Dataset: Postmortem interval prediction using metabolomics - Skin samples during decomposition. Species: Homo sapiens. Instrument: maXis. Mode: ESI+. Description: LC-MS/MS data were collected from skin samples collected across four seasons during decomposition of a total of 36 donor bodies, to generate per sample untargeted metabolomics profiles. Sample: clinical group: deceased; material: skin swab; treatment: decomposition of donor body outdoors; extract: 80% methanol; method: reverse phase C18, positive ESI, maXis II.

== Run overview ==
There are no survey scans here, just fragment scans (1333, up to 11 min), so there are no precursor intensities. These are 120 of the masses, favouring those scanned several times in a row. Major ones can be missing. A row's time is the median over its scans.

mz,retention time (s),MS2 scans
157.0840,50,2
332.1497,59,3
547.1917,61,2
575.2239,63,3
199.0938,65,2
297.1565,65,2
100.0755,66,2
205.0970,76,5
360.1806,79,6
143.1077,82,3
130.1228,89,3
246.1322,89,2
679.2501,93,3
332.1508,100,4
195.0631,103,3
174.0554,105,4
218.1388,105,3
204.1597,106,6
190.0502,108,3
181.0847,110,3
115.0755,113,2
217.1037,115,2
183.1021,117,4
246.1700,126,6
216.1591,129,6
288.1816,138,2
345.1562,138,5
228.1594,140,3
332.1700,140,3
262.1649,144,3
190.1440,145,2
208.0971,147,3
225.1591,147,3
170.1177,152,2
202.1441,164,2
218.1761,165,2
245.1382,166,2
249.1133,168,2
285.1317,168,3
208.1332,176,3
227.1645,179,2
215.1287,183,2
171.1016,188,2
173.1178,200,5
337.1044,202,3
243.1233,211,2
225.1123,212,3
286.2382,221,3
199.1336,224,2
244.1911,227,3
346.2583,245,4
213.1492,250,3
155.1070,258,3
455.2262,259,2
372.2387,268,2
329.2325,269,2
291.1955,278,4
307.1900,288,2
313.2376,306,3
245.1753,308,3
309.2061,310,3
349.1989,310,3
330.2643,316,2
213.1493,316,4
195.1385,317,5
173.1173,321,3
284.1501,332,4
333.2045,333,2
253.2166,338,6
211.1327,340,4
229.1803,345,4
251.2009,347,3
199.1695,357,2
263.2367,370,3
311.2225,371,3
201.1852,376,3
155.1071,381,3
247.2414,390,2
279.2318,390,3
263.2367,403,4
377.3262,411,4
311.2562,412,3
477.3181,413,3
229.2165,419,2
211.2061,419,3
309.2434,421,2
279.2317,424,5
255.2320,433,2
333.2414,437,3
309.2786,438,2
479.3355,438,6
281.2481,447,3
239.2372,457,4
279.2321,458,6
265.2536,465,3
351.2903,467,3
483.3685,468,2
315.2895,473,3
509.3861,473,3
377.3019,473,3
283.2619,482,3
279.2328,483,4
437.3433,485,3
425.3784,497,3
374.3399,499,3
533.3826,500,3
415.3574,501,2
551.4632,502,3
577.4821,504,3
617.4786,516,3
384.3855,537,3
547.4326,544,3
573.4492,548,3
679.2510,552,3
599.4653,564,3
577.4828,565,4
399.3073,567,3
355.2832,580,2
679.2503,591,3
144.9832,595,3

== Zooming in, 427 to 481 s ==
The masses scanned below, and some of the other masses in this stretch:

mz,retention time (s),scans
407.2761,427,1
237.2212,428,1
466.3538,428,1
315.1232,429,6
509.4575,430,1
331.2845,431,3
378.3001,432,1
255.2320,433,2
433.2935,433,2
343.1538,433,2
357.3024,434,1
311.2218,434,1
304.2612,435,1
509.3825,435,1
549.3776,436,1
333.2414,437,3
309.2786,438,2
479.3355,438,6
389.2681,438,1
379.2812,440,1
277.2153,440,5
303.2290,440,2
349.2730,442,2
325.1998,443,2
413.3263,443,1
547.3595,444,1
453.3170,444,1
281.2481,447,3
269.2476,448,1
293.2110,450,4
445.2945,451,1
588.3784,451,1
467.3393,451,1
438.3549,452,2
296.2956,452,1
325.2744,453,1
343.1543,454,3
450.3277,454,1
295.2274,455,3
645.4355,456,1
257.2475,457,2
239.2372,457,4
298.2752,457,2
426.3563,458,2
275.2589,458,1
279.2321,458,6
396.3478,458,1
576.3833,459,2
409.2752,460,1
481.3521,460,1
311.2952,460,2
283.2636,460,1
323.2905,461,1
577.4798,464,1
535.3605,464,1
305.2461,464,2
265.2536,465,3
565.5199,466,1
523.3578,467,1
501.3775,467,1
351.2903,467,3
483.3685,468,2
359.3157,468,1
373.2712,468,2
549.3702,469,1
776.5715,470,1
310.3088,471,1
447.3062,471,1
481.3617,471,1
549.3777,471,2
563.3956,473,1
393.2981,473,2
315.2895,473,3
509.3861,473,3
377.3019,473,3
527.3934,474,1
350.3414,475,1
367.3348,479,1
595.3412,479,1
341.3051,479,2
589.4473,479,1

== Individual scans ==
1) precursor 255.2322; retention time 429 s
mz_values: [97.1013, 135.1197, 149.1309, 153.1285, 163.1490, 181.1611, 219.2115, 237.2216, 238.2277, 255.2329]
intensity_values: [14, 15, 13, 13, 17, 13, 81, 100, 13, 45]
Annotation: The ion is C16H31O2+. (p = 1.00).
Peaks: 97.1013: C7H13+ (C9H18O2 lost) | 153.1285: C10H17O+ (C6H14O lost) | 219.2115: C16H27+ (2 H2O lost) | 237.2216: C16H29O+ (H2O lost) | 255.2329: precursor

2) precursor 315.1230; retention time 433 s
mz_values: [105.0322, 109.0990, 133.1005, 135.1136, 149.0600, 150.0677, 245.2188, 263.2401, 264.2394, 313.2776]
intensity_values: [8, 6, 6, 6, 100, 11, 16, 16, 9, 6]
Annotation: [M+H]+ of C18H18O5; a weak lead is Diethylene glycol dibenzoate, O=C(OCCOCCOC(=O)c1ccccc1)c1ccccc1 or something close to it. (p = 0.57).
Structure candidates for C18H18O5 [M+H]+, most likely first: 0.43 Diethylene glycol dibenzoate, O=C(OCCOCCOC(=O)c1ccccc1)c1ccccc1 | 0.57 none of these
Peaks: 105.0322: C7H5O+ | 133.1005: C10H13+ (C8H6O5 lost) | 149.0600: C9H9O2+ (C9H10O3 lost)

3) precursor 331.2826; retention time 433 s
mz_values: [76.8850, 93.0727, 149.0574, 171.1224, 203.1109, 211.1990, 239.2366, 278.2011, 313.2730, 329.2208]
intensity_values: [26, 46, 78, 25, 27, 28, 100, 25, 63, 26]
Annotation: Tentative composition C19H39O4+. Much of the strong signal is not assigned to this ion.

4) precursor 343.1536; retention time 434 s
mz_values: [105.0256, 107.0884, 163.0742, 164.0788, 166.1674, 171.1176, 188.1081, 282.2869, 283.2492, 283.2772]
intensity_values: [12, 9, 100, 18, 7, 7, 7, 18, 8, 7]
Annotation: Tentative composition C20H23O5+. (p = 0.58).
Structure candidates for C20H22O5 [M+H]+, most likely first: 0.13 Di(propylene glycol) dibenzoate, CC(COCC(C)OC(=O)c1ccccc1)OC(=O)c1ccccc1 | 0.87 none of these
Peaks: 163.0742: C10H11O2+ (C10H12O3 lost) | 171.1176: C13H15+ (C7H8O5 lost)

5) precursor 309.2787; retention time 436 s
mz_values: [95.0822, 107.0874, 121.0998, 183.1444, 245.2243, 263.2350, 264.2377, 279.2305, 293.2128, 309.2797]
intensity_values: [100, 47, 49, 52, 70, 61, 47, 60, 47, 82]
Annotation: Tentative composition C20H37O2+. Much of the strong signal is not assigned to this ion.

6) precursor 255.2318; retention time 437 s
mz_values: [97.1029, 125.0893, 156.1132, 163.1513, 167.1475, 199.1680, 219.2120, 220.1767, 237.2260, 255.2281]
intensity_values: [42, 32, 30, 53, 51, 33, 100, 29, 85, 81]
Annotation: Mass differences fit 2 H2O to 219.2120. By mass alone: 97.1029 C7H13+. No formula scored well. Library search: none.

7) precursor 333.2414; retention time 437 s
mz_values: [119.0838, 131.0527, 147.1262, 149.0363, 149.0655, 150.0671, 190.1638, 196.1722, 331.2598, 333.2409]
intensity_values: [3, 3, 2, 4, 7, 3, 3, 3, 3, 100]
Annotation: Tentative composition C19H34NaO3+. This ion alone may not settle the call.

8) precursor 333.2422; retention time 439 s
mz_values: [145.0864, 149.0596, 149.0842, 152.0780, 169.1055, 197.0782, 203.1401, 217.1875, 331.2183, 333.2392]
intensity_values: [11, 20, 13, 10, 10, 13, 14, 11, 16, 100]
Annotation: Tentative composition C19H34NaO3+. This ion alone may not settle the call.

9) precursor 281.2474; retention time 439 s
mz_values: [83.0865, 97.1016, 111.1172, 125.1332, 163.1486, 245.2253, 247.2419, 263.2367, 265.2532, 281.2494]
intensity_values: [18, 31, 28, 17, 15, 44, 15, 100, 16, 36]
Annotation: C18H33O2+; most likely C18H32O2 as [M+H]+. No structure assigned. (p = 0.82). Class: Fatty Acyls.
Peaks: 83.0865: C6H11+ (C12H22O2 lost) | 97.1016: C7H13+ (C11H20O2 lost) | 111.1172: C8H15+ (C10H18O2 lost) | 125.1332: C9H17+ (C9H16O2 lost) | 163.1486: C12H19+ (C6H14O2 lost) | 245.2253: C18H29+ (2 H2O lost) | 263.2367: C18H31O+ (H2O lost) | 281.2494: precursor

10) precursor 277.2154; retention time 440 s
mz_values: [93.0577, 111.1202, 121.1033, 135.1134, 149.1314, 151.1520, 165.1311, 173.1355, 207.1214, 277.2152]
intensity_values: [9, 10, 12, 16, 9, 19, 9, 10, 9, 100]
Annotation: No formula scored well. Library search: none.

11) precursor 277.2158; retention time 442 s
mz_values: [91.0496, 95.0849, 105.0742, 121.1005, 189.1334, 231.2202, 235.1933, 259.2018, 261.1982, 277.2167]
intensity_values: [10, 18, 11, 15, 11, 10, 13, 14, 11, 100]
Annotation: Tentative composition C18H29O2+.

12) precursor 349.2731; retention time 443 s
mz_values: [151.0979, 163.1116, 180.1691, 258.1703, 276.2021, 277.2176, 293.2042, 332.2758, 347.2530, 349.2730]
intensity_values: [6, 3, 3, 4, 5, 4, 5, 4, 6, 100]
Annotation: Tentative composition C22H37O3+. This ion alone may not settle the call.

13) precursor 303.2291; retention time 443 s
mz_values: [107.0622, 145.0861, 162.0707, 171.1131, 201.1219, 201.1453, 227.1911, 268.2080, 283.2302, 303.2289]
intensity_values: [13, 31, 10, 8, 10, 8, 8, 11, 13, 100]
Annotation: The ion is C18H32NaO2+. This ion alone may not settle the call.

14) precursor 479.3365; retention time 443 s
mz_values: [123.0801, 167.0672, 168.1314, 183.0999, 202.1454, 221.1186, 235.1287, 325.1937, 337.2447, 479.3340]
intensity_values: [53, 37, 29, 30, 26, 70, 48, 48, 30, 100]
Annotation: Tentative composition C26H48NaO6+. A better scan would help confirm this. (p = 0.55).
Peaks: 123.0801: C8H11O+ | 167.0672: C7H12NaO3+ | 221.1186: C13H17O3+ | 235.1287: C12H20NaO3+

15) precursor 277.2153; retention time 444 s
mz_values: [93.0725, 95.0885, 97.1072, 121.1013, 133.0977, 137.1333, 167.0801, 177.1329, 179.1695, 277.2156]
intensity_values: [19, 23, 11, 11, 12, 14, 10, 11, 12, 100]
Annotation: Tentative composition C18H29O2+. A better scan would help confirm this.

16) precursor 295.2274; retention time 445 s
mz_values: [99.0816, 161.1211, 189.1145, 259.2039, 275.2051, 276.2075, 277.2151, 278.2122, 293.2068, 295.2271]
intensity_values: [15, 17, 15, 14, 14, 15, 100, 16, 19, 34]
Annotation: Tentative composition C18H31O3+. (p = 0.85).
Peaks: 99.0816: C6H11O+ (C12H20O2 lost) | 259.2039: C18H27O+ (2 H2O lost) | 277.2151: C18H29O2+ (H2O lost) | 295.2271: precursor

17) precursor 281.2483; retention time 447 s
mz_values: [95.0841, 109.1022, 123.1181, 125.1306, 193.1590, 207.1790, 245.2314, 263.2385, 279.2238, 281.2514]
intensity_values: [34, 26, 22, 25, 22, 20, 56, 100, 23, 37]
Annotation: The ion is C18H33O2+.

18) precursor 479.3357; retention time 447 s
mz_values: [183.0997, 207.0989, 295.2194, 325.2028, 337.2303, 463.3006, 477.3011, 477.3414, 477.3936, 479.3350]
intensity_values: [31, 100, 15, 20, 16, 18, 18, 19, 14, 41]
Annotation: Tentative composition C26H48NaO6+. A better scan would help confirm this.

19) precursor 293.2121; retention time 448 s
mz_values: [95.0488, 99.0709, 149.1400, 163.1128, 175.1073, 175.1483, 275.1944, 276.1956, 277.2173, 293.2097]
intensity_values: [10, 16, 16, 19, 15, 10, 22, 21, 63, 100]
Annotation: Tentative composition C18H29O3+. A better scan would help confirm this.

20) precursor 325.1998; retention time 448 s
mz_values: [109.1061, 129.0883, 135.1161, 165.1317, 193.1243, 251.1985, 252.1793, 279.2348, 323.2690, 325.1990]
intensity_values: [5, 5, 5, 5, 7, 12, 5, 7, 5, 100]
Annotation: Tentative composition C18H29O5+. The call may need more than this one scan.

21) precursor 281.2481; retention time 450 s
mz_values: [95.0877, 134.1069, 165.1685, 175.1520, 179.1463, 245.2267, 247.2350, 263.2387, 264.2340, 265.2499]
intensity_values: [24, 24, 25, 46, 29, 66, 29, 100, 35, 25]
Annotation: Mass differences fit H2O to 263.2387, 2 H2O to 245.2267. No formula scored well. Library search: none.

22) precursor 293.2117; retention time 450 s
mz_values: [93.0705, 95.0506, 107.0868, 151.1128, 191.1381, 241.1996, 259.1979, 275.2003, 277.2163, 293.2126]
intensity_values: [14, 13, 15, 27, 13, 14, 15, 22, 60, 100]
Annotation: Tentative composition C18H29O3+.

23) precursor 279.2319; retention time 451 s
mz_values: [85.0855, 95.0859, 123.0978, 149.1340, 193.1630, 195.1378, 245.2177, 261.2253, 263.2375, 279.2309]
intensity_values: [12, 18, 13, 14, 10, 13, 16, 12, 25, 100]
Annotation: The ion is C18H31O2+.

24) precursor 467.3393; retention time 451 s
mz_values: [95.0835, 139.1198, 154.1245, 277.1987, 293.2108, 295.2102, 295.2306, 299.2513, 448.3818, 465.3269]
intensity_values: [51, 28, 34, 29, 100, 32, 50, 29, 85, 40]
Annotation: By mass alone: 154.1245 C9H16NO+. No formula scored well. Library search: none.

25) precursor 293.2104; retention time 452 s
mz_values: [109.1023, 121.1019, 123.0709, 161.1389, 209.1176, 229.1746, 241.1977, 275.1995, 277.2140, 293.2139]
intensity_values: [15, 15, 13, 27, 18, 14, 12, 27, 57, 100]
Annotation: Tentative composition C18H29O3+.

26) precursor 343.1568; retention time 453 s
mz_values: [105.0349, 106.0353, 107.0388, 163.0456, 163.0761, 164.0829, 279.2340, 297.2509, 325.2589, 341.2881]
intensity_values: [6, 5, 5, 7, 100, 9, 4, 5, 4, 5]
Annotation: [M+H]+ of C20H22O5; best candidate, uncertain: Di(propylene glycol) dibenzoate, CC(COCC(C)OC(=O)c1ccccc1)OC(=O)c1ccccc1. A better scan would help confirm this. (p = 0.64).
Structure candidates for C20H22O5 [M+H]+, most likely first: 0.64 Di(propylene glycol) dibenzoate, CC(COCC(C)OC(=O)c1ccccc1)OC(=O)c1ccccc1 | 0.08 3-(3-benzoyloxypropoxy)propyl benzoate, O=C(OCCCOCCCOC(=O)c1ccccc1)c1ccccc1 | 0.07 2-(2-benzoyloxypropoxy)propyl benzoate, CC(COC(=O)c1ccccc1)OCC(C)OC(=O)c1ccccc1 | 0.03 3-(2-benzoyloxypropoxy)propyl benzoate, CC(COCCCOC(=O)c1ccccc1)OC(=O)c1ccccc1 | 0.18 none of these
Peaks: 105.0349: C7H5O+ | 163.0761: C10H11O2+ (C10H12O3 lost)

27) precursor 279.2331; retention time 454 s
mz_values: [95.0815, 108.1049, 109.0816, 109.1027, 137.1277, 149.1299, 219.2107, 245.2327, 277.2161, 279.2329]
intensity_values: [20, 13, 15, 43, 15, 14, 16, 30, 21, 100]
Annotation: Tentative composition C18H31O2+.

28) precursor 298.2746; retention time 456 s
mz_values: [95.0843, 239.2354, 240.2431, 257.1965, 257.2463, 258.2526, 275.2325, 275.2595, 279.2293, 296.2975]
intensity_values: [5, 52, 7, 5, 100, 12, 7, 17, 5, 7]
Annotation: The ion is C18H36NO2+. (p = 0.95).
Peaks: 95.0843: C7H11+ | 239.2354: C16H31O+ (C2H5NO lost) | 257.2463: C16H33O2+ (C2H3N lost)

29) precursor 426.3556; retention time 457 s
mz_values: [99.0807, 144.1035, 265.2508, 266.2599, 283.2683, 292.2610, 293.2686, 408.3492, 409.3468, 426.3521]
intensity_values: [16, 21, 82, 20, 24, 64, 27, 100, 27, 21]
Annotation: The ion is C25H48NO4+. (p = 0.99).
Peaks: 99.0807: C6H11O+ | 144.1035: C7H14NO2+ | 265.2508: C18H33O+ (C7H15NO3 lost) | 292.2610: C19H34NO+ (C6H14O3 lost) | 408.3492: C25H46NO3+ (H2O lost)

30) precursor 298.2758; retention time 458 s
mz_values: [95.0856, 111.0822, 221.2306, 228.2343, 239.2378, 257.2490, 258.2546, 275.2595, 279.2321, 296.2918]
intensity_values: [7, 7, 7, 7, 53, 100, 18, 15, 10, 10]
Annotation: The ion is C18H36NO2+. (p = 0.95).
Peaks: 95.0856: C7H11+ | 111.0822: C7H11O+ (C11H25NO lost) | 228.2343: C14H30NO+ (C4H6O lost) | 239.2378: C16H31O+ (C2H5NO lost) | 257.2490: C16H33O2+ (C2H3N lost)

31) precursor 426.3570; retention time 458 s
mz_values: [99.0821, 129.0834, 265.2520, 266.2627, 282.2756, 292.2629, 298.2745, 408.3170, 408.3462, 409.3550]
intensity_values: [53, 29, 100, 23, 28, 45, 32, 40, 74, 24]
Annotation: Tentative composition C25H48NO4+. (p = 0.79).
Peaks: 99.0821: C6H11O+ | 265.2520: C18H33O+ (C7H15NO3 lost) | 292.2629: C19H34NO+ (C6H14O3 lost) | 298.2745: C18H36NO2+ (C7H12O2 lost) | 408.3462: C25H46NO3+ (H2O lost)

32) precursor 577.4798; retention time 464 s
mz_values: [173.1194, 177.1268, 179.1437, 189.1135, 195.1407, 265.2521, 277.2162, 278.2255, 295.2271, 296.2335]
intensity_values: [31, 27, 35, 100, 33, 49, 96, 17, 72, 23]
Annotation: The ion is C36H65O5+. (p = 0.98).
Peaks: 177.1268: C12H17O+ | 179.1437: C12H19O+ | 189.1135: C9H17O4+ | 265.2521: C18H33O+ | 277.2162: C18H29O2+ | 295.2271: C18H31O3+

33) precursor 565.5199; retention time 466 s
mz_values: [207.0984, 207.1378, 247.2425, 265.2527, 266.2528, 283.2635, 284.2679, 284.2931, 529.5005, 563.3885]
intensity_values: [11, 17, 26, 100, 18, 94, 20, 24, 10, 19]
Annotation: The ion is C36H69O4+. (p = 1.00).
Peaks: 207.1378: C13H19O2+ | 247.2425: C18H31+ | 265.2527: C18H33O+ | 283.2635: C18H35O2+ | 529.5005: C36H65O2+ (2 H2O lost)

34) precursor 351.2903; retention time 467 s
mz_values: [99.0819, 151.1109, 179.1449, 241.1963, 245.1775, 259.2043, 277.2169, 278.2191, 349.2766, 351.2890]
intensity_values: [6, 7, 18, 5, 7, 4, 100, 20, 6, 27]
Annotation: The ion is C22H39O3+. (p = 0.98).
Peaks: 99.0819: C6H11O+ | 151.1109: C10H15O+ | 179.1449: C12H19O+ (C10H20O2 lost) | 277.2169: C18H29O2+ (C4H10O lost) | 351.2890: precursor

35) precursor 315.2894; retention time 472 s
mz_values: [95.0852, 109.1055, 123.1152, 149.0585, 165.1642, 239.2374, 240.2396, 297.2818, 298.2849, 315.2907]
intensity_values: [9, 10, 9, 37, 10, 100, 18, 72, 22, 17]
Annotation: C19H39O3+; most likely C19H38O3 as [M+H]+. No structure assigned. (p = 0.96). Class: Fatty Acyls.
Structure candidates for C19H38O3 [M+H]+, most likely first: 0.18 3-hydroxypropyl hexadecanoate, CCCCCCCCCCCCCCCC(=O)OCCCO | 0.05 2-hydroxypropyl hexadecanoate, CCCCCCCCCCCCCCCC(=O)OCC(C)O | 0.77 none of these
Peaks: 95.0852: C7H11+ | 123.1152: C9H15+ | 165.1642: C12H21+ | 239.2374: C16H31O+ (C3H8O2 lost) | 297.2818: C19H37O2+ (H2O lost) | 315.2907: precursor

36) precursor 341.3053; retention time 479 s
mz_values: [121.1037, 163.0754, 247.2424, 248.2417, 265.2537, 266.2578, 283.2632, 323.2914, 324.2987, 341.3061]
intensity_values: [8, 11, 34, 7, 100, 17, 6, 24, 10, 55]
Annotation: The ion is C21H41O3+. (p = 1.00).
Peaks: 247.2424: C18H31+ | 265.2537: C18H33O+ (C3H8O2 lost) | 283.2632: C18H35O2+ (C3H6O lost) | 323.2914: C21H39O2+ (H2O lost) | 341.3061: precursor

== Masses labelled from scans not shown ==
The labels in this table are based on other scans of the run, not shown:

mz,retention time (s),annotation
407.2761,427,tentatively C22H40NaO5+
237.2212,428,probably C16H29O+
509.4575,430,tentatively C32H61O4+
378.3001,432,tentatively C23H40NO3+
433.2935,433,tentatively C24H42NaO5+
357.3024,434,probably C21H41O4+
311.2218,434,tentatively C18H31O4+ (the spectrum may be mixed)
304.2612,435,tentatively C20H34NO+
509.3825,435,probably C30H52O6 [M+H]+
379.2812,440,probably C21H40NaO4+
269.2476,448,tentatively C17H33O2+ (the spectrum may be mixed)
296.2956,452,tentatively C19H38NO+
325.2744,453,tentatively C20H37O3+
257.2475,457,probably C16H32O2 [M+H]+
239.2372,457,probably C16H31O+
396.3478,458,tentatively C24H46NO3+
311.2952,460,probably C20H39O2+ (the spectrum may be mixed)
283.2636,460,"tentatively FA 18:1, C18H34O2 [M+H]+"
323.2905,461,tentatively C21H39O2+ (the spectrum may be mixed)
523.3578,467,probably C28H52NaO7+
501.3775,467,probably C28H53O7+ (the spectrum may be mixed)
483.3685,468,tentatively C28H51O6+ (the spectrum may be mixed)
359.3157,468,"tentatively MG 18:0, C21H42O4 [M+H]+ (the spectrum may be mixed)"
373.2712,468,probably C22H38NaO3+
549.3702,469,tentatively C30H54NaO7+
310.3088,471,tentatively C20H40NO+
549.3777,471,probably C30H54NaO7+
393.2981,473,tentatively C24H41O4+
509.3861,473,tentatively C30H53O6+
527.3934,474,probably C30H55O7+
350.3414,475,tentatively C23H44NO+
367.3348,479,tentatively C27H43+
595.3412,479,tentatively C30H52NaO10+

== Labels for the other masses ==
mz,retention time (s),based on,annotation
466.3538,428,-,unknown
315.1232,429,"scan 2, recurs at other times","tentatively Diethylene glycol dibenzoate or an isomer, C18H18O5 [M+H]+, usually a lab contaminant (perhaps background, or a peak's tail)"
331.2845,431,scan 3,tentatively C19H39O4+ (the spectrum may be mixed)
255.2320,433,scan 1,C16H31O2+
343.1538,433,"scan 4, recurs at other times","tentatively C20H23O5+ (perhaps background, or a peak's tail)"
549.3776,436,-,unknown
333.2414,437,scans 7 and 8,tentatively C19H34NaO3+
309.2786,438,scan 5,tentatively C20H37O2+ (the spectrum may be mixed)
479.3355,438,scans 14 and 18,tentatively C26H48NaO6+
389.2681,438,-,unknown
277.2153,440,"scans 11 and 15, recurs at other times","tentatively C18H29O2+ (perhaps background, or a peak's tail)"
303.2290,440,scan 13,probably C18H32NaO2+
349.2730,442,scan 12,tentatively C22H37O3+
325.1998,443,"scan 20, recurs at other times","tentatively C18H29O5+ (perhaps background, or a peak's tail)"
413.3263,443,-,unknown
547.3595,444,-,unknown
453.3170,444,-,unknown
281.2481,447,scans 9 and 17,probably C18H32O2 [M+H]+
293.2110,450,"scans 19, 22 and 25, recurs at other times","tentatively C18H29O3+ (perhaps background, or a peak's tail)"
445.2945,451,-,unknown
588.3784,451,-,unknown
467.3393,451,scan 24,unknown
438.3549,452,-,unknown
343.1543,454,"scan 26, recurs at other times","tentatively Di(propylene glycol) dibenzoate, C20H22O5 [M+H]+, usually a lab contaminant (perhaps background, or a peak's tail)"
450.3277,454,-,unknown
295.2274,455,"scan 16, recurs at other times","tentatively C18H31O3+ (perhaps background, or a peak's tail)"
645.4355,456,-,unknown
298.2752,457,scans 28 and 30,C18H36NO2+
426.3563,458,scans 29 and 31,C25H48NO4+
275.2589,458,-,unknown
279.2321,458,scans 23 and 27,probably C18H31O2+
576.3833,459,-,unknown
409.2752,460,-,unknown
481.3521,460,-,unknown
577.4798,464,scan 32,C36H65O5+
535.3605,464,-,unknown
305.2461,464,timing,probably [M+Na]+ of the molecule that gives 283.2636 (tentatively FA 18:1)
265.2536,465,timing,probably [M+H-H2O]+ of the molecule that gives 283.2636 (tentatively FA 18:1)
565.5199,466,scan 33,C36H69O4+
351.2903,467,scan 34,C22H39O3+
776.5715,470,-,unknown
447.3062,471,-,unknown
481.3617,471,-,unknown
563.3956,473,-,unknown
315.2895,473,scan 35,probably C19H38O3 [M+H]+
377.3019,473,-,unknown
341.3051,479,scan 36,C21H41O3+
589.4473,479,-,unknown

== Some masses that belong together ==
- At 460 s, 3 masses probably come from one molecule, tentatively FA 18:1 (C18H34O2): 283.2636 [M+H]+, 305.2461 [M+Na]+ and 265.2536 [M+H-H2O]+.